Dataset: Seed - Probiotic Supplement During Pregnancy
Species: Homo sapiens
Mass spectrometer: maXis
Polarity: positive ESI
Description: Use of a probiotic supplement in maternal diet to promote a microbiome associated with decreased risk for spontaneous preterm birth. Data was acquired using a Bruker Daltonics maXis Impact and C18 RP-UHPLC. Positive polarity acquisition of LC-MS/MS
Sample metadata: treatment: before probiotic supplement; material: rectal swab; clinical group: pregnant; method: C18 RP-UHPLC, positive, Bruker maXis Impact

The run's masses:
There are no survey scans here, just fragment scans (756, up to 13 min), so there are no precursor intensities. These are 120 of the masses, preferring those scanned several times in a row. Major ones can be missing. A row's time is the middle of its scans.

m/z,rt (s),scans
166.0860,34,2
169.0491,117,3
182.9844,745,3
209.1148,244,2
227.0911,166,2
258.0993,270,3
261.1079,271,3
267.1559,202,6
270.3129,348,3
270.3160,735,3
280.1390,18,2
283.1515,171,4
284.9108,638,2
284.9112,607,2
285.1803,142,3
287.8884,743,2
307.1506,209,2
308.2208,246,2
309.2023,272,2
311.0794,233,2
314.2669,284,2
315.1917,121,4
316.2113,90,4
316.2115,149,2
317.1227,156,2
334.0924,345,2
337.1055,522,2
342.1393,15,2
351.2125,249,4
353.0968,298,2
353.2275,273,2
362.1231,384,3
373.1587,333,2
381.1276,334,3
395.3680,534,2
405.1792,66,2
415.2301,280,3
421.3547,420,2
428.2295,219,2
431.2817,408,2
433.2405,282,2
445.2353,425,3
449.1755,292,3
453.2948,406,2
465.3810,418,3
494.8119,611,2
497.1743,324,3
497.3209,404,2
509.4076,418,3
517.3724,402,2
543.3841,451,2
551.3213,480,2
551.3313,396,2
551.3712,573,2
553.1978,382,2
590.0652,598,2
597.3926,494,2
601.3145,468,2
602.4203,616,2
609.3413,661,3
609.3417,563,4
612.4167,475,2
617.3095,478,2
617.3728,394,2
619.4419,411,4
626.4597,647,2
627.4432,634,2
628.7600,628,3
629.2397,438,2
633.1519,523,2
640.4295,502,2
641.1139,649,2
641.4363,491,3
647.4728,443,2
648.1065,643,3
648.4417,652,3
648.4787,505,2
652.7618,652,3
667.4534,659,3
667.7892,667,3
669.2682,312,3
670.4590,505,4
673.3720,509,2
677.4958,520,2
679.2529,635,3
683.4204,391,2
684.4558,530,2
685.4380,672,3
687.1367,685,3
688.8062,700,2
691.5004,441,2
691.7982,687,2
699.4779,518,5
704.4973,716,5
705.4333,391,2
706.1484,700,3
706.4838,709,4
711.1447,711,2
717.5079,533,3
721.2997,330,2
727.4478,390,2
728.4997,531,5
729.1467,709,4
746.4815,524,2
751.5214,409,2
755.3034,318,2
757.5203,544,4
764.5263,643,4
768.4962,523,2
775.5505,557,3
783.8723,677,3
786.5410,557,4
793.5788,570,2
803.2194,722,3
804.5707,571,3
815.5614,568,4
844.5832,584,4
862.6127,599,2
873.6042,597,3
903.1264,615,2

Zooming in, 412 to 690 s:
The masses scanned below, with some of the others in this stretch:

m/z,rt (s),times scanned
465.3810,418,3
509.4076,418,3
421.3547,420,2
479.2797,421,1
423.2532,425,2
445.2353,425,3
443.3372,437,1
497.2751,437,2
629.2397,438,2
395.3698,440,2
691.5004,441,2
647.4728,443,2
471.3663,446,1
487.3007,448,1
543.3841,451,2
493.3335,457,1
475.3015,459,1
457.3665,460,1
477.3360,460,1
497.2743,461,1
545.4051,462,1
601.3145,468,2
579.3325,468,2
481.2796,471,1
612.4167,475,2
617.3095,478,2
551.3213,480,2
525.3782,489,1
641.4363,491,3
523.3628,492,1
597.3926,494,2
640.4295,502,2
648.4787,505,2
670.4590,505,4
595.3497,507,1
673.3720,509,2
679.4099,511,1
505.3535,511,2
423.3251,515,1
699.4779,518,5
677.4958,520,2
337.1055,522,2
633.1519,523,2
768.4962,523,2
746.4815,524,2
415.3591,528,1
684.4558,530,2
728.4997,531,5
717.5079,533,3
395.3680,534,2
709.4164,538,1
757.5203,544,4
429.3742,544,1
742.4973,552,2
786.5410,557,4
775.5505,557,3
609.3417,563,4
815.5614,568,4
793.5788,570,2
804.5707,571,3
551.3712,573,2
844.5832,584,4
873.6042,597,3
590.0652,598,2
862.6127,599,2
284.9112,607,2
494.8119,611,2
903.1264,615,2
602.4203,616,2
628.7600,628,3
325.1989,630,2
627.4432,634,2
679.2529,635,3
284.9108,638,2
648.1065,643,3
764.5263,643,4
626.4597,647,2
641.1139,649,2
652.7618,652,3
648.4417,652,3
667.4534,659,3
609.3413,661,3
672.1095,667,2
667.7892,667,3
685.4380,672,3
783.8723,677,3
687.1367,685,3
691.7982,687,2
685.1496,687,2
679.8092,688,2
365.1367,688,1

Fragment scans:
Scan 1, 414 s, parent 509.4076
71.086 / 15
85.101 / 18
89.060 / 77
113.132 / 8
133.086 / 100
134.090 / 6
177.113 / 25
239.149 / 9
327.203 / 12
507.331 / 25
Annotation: Tentative composition C27H57O8+.
Chance of each structure for C27H56O8 [M+H]+: CCCCCCCCCCCCCOCCOCCOCCOCCOCCOCCOCCO 0.21 | CC(C)CCCCCCCCCCOCCOCCOCCOCCOCCOCCOCCO 0.04 | none of these 0.75
Assigned peaks: 327.203: C14H31O8+ (loss of C13H26) | 239.149: C10H23O6+ | 113.132: C8H17+ | 85.101: C6H13+ | 71.086: C5H11+

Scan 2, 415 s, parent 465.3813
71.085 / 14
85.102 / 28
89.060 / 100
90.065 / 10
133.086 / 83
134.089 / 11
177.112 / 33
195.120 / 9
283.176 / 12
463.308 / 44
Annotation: C25H53O7+; most likely C25H52O7 as [M+H]+. No structure assigned. Likely class: Organooxygen compounds. A better scan would help confirm this.
Chance of each structure for C25H52O7 [M+H]+: CCCCCCCCCCCCCOCCOCCOCCOCCOCCOCCO 0.27 | CC(C)CCCCCCCCCCOCCOCCOCCOCCOCCOCCO 0.04 | none of these 0.69
Assigned peaks: 283.176: C12H27O7+ (loss of C13H26) | 85.102: C6H13+ | 71.085: C5H11+

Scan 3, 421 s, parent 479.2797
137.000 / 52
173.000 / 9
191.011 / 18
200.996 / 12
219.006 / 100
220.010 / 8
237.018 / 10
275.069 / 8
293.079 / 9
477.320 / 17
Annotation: Tentative formulas, best first: C23H44O8P+, score 0.25.

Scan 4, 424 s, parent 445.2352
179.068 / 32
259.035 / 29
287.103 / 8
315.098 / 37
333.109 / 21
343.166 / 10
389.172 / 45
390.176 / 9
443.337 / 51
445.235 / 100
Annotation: Tentative composition C20H39NaO7P+.
Assigned peaks: 445.235: C20H39NaO7P+ (precursor) | 389.172: C16H31NaO7P+ (loss of C4H8) | 333.109: C12H23NaO7P+ (loss of C8H16) | 315.098: C12H21NaO6P+ (loss of C8H18O) | 287.103: C11H21NaO5P+ (loss of C9H18O2) | 259.035: C8H13NaO6P+ (loss of C12H26O)

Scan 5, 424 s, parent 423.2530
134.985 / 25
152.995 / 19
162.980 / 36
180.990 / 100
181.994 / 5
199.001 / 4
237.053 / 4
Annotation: [M+H]+ of C20H39O7P; best candidate, uncertain: dibutyl 2-dibutoxyphosphorylbutanedioate, CCCCOC(=O)CC(C(=O)OCCCC)P(=O)(OCCCC)OCCCC. Likely class: Organic phosphonic acids and derivatives.
Chance of each structure for C20H39O7P [M+H]+: dibutyl 2-dibutoxyphosphorylbutanedioate, CCCCOC(=O)CC(C(=O)OCCCC)P(=O)(OCCCC)OCCCC 0.64 | none of these 0.36
Assigned peaks: 237.053: C8H14O6P+ (loss of C12H26O) | 180.990: C4H6O6P+ | 162.980: C4H4O5P+ | 152.995: C3H6O5P+ | 134.985: C3H4O4P+

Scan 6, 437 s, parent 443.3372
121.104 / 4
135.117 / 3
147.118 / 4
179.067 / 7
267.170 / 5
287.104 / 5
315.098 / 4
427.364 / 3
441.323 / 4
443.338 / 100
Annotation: The ion is C23H48NaO6+. Another ion of the same compound would help confirm this.

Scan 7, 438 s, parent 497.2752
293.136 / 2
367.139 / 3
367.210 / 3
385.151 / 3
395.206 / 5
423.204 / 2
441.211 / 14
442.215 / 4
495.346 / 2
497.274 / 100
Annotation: C24H42NaO9+; most likely C24H42O9 as [M+Na]+. No structure assigned. Another ion of the same compound would help confirm this.
Assigned peaks: 497.274: C24H42NaO9+ (precursor) | 441.211: C20H34NaO9+ (loss of C4H8) | 423.204: C20H32NaO8+ (loss of C4H10O) | 385.151: C16H26NaO9+ (loss of C8H16) | 367.139: C16H24NaO8+ (loss of C8H18O) | 293.136: C14H22NaO5+

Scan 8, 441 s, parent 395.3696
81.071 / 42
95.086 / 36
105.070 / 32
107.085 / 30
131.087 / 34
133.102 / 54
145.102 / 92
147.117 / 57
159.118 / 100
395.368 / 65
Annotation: C29H47+; most likely C29H50O2 as [M+H-2H2O]+. No structure assigned. Likely class: Steroids and steroid derivatives.
Assigned peaks: 395.368: C29H47+ (precursor) | 159.118: C12H15+ | 147.117: C11H15+ | 145.102: C11H13+ | 133.102: C10H13+ | 131.087: C10H11+ | 107.085: C8H11+ | 105.070: C8H9+ | 95.086: C7H11+ | 81.071: C6H9+

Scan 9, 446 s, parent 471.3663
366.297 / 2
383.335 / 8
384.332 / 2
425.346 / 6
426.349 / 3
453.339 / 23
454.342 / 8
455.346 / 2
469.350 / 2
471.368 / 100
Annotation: Precursor loses CH3NO to 426.349. Tentative formulas, best first: C28H47N4O2+, score 0.29.

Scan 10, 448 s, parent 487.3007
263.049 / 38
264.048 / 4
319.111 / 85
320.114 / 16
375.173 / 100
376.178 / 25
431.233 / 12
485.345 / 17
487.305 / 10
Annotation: [M+H]+ of C29H43O4P; best candidate, uncertain: CC(C)(C)c1cc2c(c(C(C)(C)C)c1)OP(=O)(O)Oc1c(cc(C(C)(C)C)cc1C(C)(C)C)C2.
Chance of each structure for C29H43O4P [M+H]+: CC(C)(C)c1cc2c(c(C(C)(C)C)c1)OP(=O)(O)Oc1c(cc(C(C)(C)C)cc1C(C)(C)C)C2 0.58 | none of these 0.42
Assigned peaks: 431.233: C25H36O4P+ (loss of C4H8) | 375.173: C21H28O4P+ (loss of C8H16) | 319.111: C17H20O4P+ (loss of C12H24)

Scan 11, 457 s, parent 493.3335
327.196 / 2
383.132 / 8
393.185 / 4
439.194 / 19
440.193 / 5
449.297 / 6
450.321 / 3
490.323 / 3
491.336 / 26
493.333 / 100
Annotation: Tentative composition C30H46NaO4+. Another ion of the same compound would help confirm this.

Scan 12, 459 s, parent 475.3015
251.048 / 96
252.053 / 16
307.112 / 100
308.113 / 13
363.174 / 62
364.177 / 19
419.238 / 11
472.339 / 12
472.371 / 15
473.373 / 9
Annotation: C28H44O4P+; most likely C28H43O4P as [M+H]+. No structure assigned. Likely class: Organic phosphoric acids and derivatives.
Assigned peaks: 419.238: C24H36O4P+ (loss of C4H8) | 363.174: C20H28O4P+ (loss of C8H16) | 307.112: C16H20O4P+ (loss of C12H24)

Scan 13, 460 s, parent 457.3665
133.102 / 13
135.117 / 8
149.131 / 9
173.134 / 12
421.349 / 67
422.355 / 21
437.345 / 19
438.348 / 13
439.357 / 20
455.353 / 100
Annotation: Tentative composition C30H49O3+. A better scan would help confirm this.

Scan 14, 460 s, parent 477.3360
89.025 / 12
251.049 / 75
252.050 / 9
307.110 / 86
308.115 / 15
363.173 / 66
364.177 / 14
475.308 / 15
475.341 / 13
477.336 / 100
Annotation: Tentative composition C30H46NaO3+. Another ion of the same compound would help confirm this. Some main peaks are unassigned, so the spectrum may be mixed.

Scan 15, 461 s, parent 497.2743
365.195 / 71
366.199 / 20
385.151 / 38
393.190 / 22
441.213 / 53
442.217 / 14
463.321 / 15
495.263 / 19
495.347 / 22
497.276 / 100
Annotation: The ion is C28H43NaO4P+. Another ion of the same compound would help confirm this.

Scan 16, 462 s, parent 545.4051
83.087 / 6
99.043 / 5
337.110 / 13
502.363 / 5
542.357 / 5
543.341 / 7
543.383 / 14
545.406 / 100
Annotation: Tentative composition C28H58NaO8+. Another ion of the same compound would help confirm this.

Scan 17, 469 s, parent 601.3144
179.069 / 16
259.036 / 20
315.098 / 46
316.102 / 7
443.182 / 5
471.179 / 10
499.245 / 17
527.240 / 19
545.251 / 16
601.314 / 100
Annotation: C28H51NaO10P+; most likely C28H51O10P as [M+Na]+. No structure assigned. A better scan would help confirm this.
Assigned peaks: 601.314: C28H51NaO10P+ (precursor) | 545.251: C24H43NaO10P+ (loss of C4H8) | 527.240: C24H41NaO9P+ (loss of C4H10O) | 471.179: C20H33NaO9P+ (loss of C8H18O) | 443.182: C19H33NaO8P+ (loss of C9H18O2)

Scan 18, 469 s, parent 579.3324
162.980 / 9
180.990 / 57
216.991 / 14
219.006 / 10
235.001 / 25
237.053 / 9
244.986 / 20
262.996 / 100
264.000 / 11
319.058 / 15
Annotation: Comes out with scan 17, and together they fit one molecule, C28H51O10P, as [M+Na]+ there and [M+H]+ here. So this ion is probably C28H52O10P+.
Chance of each structure for C28H51O10P [M+H]+: CCCCOC(=O)CC(C(=O)OCCCC)P(=O)(OCCCC)C(CC(=O)OCCCC)C(=O)OCCCC (in silico) 0.11 | none of these 0.89
Assigned peaks: 244.986: C8H6O7P+ | 216.991: C7H6O6P+ | 180.990: C4H6O6P+ | 162.980: C4H4O5P+

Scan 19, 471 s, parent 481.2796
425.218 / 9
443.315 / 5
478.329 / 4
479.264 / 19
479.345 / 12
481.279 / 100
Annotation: The ion is C24H42NaO8+. Another ion of the same compound would help confirm this.

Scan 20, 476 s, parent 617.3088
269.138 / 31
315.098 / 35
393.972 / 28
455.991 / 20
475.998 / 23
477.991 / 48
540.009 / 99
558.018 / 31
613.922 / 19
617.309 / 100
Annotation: Tentative composition C28H51NaO11P+. Some main peaks are unassigned, so the spectrum may be mixed.

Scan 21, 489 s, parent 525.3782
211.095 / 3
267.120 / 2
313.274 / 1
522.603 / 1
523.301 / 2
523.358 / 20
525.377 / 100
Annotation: C28H54NaO7+; most likely C28H54O7 as [M+Na]+. No structure assigned.

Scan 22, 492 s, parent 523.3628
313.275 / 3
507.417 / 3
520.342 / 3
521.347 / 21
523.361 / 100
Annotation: Tentative composition C28H52NaO7+.

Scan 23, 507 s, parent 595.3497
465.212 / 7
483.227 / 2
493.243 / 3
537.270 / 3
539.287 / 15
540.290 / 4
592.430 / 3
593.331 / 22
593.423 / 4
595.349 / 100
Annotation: Precursor loses C4H8 to 539.287. Tentative formulas, best first: C32H51O10+, score 0.16.

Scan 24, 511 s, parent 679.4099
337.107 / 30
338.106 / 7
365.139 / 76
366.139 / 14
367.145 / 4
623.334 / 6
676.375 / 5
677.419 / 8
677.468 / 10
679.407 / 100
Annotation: Tentative formulas, best first: C37H59O11+, score 0.13.

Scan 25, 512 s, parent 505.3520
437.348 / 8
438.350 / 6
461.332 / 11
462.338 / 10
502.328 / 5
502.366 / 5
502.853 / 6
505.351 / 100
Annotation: Tentative composition C28H50NaO6+. Another ion of the same compound would help confirm this.

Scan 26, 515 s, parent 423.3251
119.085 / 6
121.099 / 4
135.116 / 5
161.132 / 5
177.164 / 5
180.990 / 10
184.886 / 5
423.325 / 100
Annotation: C27H44NaO2+; most likely C27H44O2 as [M+Na]+. No structure assigned. Another ion of the same compound would help confirm this.
Assigned peaks: 423.325: C27H44NaO2+ (precursor) | 177.164: C13H21+ | 119.085: C9H11+

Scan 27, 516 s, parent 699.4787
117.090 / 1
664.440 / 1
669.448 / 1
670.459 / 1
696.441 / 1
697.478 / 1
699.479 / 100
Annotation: Tentative composition C40H68NaO8+. A better scan would help confirm this.

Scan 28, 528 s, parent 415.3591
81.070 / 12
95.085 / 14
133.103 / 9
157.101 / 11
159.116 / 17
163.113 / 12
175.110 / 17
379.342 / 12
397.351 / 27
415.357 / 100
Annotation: C28H47O2+; most likely C28H46O2 as [M+H]+. No structure assigned.
Chance of each structure for C28H46O2 [M+H]+: CC(C)C(C)CCC(C)C1CCC2C3C(C=O)=C4CC(O)CCC4(C)C3CCC12C 0.15 | 7-Ketocampesterol, CC(C)C(C)CCC(C)C1CCC2C3C(=O)C=C4CC(O)CCC4(C)C3CCC12C 0.06 | CCC(CCCC1CCC2C3C(=O)C=C4CC(O)CCC4(C)C3CCC12C)C(C)C 0.06 | CC(CCCC(C)(C)C)C1CCC2C3C(=O)C=C4CC(O)CCC4(C)C3CCC12C 0.05 | CC(C)CCCC(C)C1CCC2C3C(O)C=C4CC(=O)C(C)CC4(C)C3CCC12C 0.03 | none of these 0.65
Assigned peaks: 415.357: C28H47O2+ (precursor) | 397.351: C28H45O+ (loss of H2O) | 175.110: C12H15O+ | 163.113: C11H15O+ | 159.116: C12H15+ | 157.101: C12H13+ | 133.103: C10H13+ | 95.085: C7H11+ | 81.070: C6H9+

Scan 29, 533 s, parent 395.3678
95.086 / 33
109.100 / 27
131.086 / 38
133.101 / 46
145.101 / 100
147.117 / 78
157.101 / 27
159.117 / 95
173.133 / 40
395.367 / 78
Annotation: Tentative composition C29H47+.
Chance of each structure: Ikshusterol, CCC(CCC(C)C1CCC2C3C(O)C=C4CC(O)CCC4(C)C3CCC12C)C(C)C as [M+H-2H2O]+ 0.19 | Stigmast-4-ene-3,6-diol, CCC(CCC(C)C1CCC2C3CC(O)C4=CC(O)CCC4(C)C3CCC12C)C(C)C as [M+H-2H2O]+ 0.04 | CCC(CCC(C)C1CCC2C3C=CC4=CC=CCC4(C)C3CCC12C)C(C)C as [M+H]+ 0.04 | none of these 0.73
Assigned peaks: 395.367: C29H47+ (precursor) | 173.133: C13H17+ | 159.117: C12H15+ | 157.101: C12H13+ | 147.117: C11H15+ | 145.101: C11H13+ | 133.101: C10H13+ | 131.086: C10H11+ | 109.100: C8H13+ | 95.086: C7H11+

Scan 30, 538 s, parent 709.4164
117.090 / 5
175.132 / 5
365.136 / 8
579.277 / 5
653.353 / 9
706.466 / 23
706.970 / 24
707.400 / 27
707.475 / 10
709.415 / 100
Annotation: Precursor loses C4H8 to 653.353.

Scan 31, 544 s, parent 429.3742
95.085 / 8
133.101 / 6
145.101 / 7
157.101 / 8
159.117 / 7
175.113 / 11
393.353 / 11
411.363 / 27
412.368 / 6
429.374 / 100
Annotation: Tentatively CCC(CCC(C)C1CCC2C3C(=O)C=C4CC(O)CCC4(C)C3CCC12C)C(C)C or a related isomer (C29H48O2, [M+H]+).
Chance of each structure for C29H48O2 [M+H]+: CCC(CCC(C)C1CCC2C3C(=O)C=C4CC(O)CCC4(C)C3CCC12C)C(C)C 0.35 | CCC(CCC(C)C1CCC2C3C(C=O)=C4CC(O)CCC4(C)C3CCC12C)C(C)C 0.07 | Stigmastane-3,6-dione, CCC(CCC(C)C1CCC2C3CC(=O)C4CC(=O)CCC4(C)C3CCC12C)C(C)C 0.05 | none of these 0.53
Assigned peaks: 429.374: C29H49O2+ (precursor) | 411.363: C29H47O+ (loss of H2O) | 393.353: C29H45+ (loss of 2 H2O) | 175.113: C12H15O+ | 159.117: C12H15+ | 157.101: C12H13+ | 145.101: C11H13+ | 133.101: C10H13+ | 95.085: C7H11+

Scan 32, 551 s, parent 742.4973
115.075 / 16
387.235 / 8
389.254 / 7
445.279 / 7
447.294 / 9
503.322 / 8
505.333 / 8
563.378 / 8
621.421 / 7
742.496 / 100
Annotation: Tentative formulas, best first: C40H73NO9P+, score 0.11.

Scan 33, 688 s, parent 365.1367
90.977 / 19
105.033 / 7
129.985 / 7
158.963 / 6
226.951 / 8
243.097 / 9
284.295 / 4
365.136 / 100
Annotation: Tentative composition C20H22NaO5+. A better scan would help confirm this.

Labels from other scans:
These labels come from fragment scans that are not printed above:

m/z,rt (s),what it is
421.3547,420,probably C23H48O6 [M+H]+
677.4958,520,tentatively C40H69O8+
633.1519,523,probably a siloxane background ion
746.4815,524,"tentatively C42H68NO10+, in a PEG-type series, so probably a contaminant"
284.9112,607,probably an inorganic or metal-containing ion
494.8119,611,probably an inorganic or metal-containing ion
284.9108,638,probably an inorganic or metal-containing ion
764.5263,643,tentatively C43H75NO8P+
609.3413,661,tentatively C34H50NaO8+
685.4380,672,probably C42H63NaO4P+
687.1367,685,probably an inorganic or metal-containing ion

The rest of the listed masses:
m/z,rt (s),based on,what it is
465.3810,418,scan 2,probably C25H52O7 [M+H]+
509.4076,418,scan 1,tentatively C27H57O8+
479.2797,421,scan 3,unassigned
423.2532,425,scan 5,"tentatively dibutyl 2-dibutoxyphosphorylbutanedioate, C20H39O7P [M+H]+, usually a lab contaminant"
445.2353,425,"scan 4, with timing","probably [M+Na]+ of the molecule that gives 423.2532 (tentatively dibutyl 2-dibutoxyphosphorylbutanedioate), usually a lab contaminant"
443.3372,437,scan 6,probably C23H48NaO6+
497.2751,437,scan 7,probably C24H42O9 [M+Na]+
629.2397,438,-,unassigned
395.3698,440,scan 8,probably C29H50O2 [M+H-2H2O]+
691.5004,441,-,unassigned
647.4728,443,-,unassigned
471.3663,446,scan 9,unassigned
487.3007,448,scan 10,"tentatively CC(C)(C)c1cc2c(c(C(C)(C)C)c1)OP(=O)(O)Oc1c(cc(C(C)(C)C)cc1C(C)(C)C)C2, C29H43O4P [M+H]+, usually a lab contaminant"
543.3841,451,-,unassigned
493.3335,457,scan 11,tentatively C30H46NaO4+
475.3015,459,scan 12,probably C28H43O4P [M+H]+
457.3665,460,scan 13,tentatively C30H49O3+
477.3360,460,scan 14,tentatively C30H46NaO3+ (the spectrum may be mixed)
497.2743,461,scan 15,probably C28H43NaO4P+
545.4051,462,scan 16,tentatively C28H58NaO8+
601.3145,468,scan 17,probably C28H51O10P [M+Na]+
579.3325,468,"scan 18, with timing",probably [M+H]+ of the molecule that gives 601.3145 (C28H51O10P)
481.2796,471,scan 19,probably C24H42NaO8+
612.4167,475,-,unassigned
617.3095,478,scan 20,tentatively C28H51NaO11P+ (the spectrum may be mixed)
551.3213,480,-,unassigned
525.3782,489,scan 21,probably C28H54O7 [M+Na]+
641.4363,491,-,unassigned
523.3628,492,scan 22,tentatively C28H52NaO7+
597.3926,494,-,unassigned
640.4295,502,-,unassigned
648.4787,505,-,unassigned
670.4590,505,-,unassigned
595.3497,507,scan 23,unassigned
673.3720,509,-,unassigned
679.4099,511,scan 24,unassigned
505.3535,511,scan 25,tentatively C28H50NaO6+
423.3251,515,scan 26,probably C27H44O2 [M+Na]+
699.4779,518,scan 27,tentatively C40H68NaO8+
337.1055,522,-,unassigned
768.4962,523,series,"likely a PEG-type polymer or detergent, in a series 44.026 Da apart in neutral mass"
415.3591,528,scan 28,probably C28H46O2 [M+H]+
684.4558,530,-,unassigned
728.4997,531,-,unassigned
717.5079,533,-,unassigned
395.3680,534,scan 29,tentatively C29H47+
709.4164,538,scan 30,unassigned
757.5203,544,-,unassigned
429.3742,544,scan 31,"tentatively CCC(CCC(C)C1CCC2C3C(=O)C=C4CC(O)CCC4(C)C3CCC12C)C(C)C or an isomer, C29H48O2 [M+H]+"
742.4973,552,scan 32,unassigned
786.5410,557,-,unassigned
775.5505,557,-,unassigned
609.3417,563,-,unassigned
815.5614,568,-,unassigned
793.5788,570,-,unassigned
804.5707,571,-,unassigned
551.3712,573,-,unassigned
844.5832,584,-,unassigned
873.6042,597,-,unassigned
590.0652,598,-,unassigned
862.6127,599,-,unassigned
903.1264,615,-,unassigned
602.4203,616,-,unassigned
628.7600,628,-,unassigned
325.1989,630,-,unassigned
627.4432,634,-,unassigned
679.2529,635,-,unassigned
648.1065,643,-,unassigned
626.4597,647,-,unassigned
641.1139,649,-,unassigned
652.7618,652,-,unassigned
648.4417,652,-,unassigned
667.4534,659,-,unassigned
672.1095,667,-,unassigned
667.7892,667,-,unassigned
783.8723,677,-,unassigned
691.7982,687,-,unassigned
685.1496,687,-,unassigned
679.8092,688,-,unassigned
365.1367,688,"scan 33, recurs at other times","tentatively C20H22NaO5+ (perhaps background, or a peak's tail)"

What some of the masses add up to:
- At 425 s, 2 masses probably come from one molecule, tentatively dibutyl 2-dibutoxyphosphorylbutanedioate (C20H39O7P), usually a lab contaminant: 423.2532 [M+H]+ and 445.2353 [M+Na]+.
- At 468 s, 2 masses probably come from one molecule, C28H51O10P: 601.3145 [M+Na]+ and 579.3325 [M+H]+.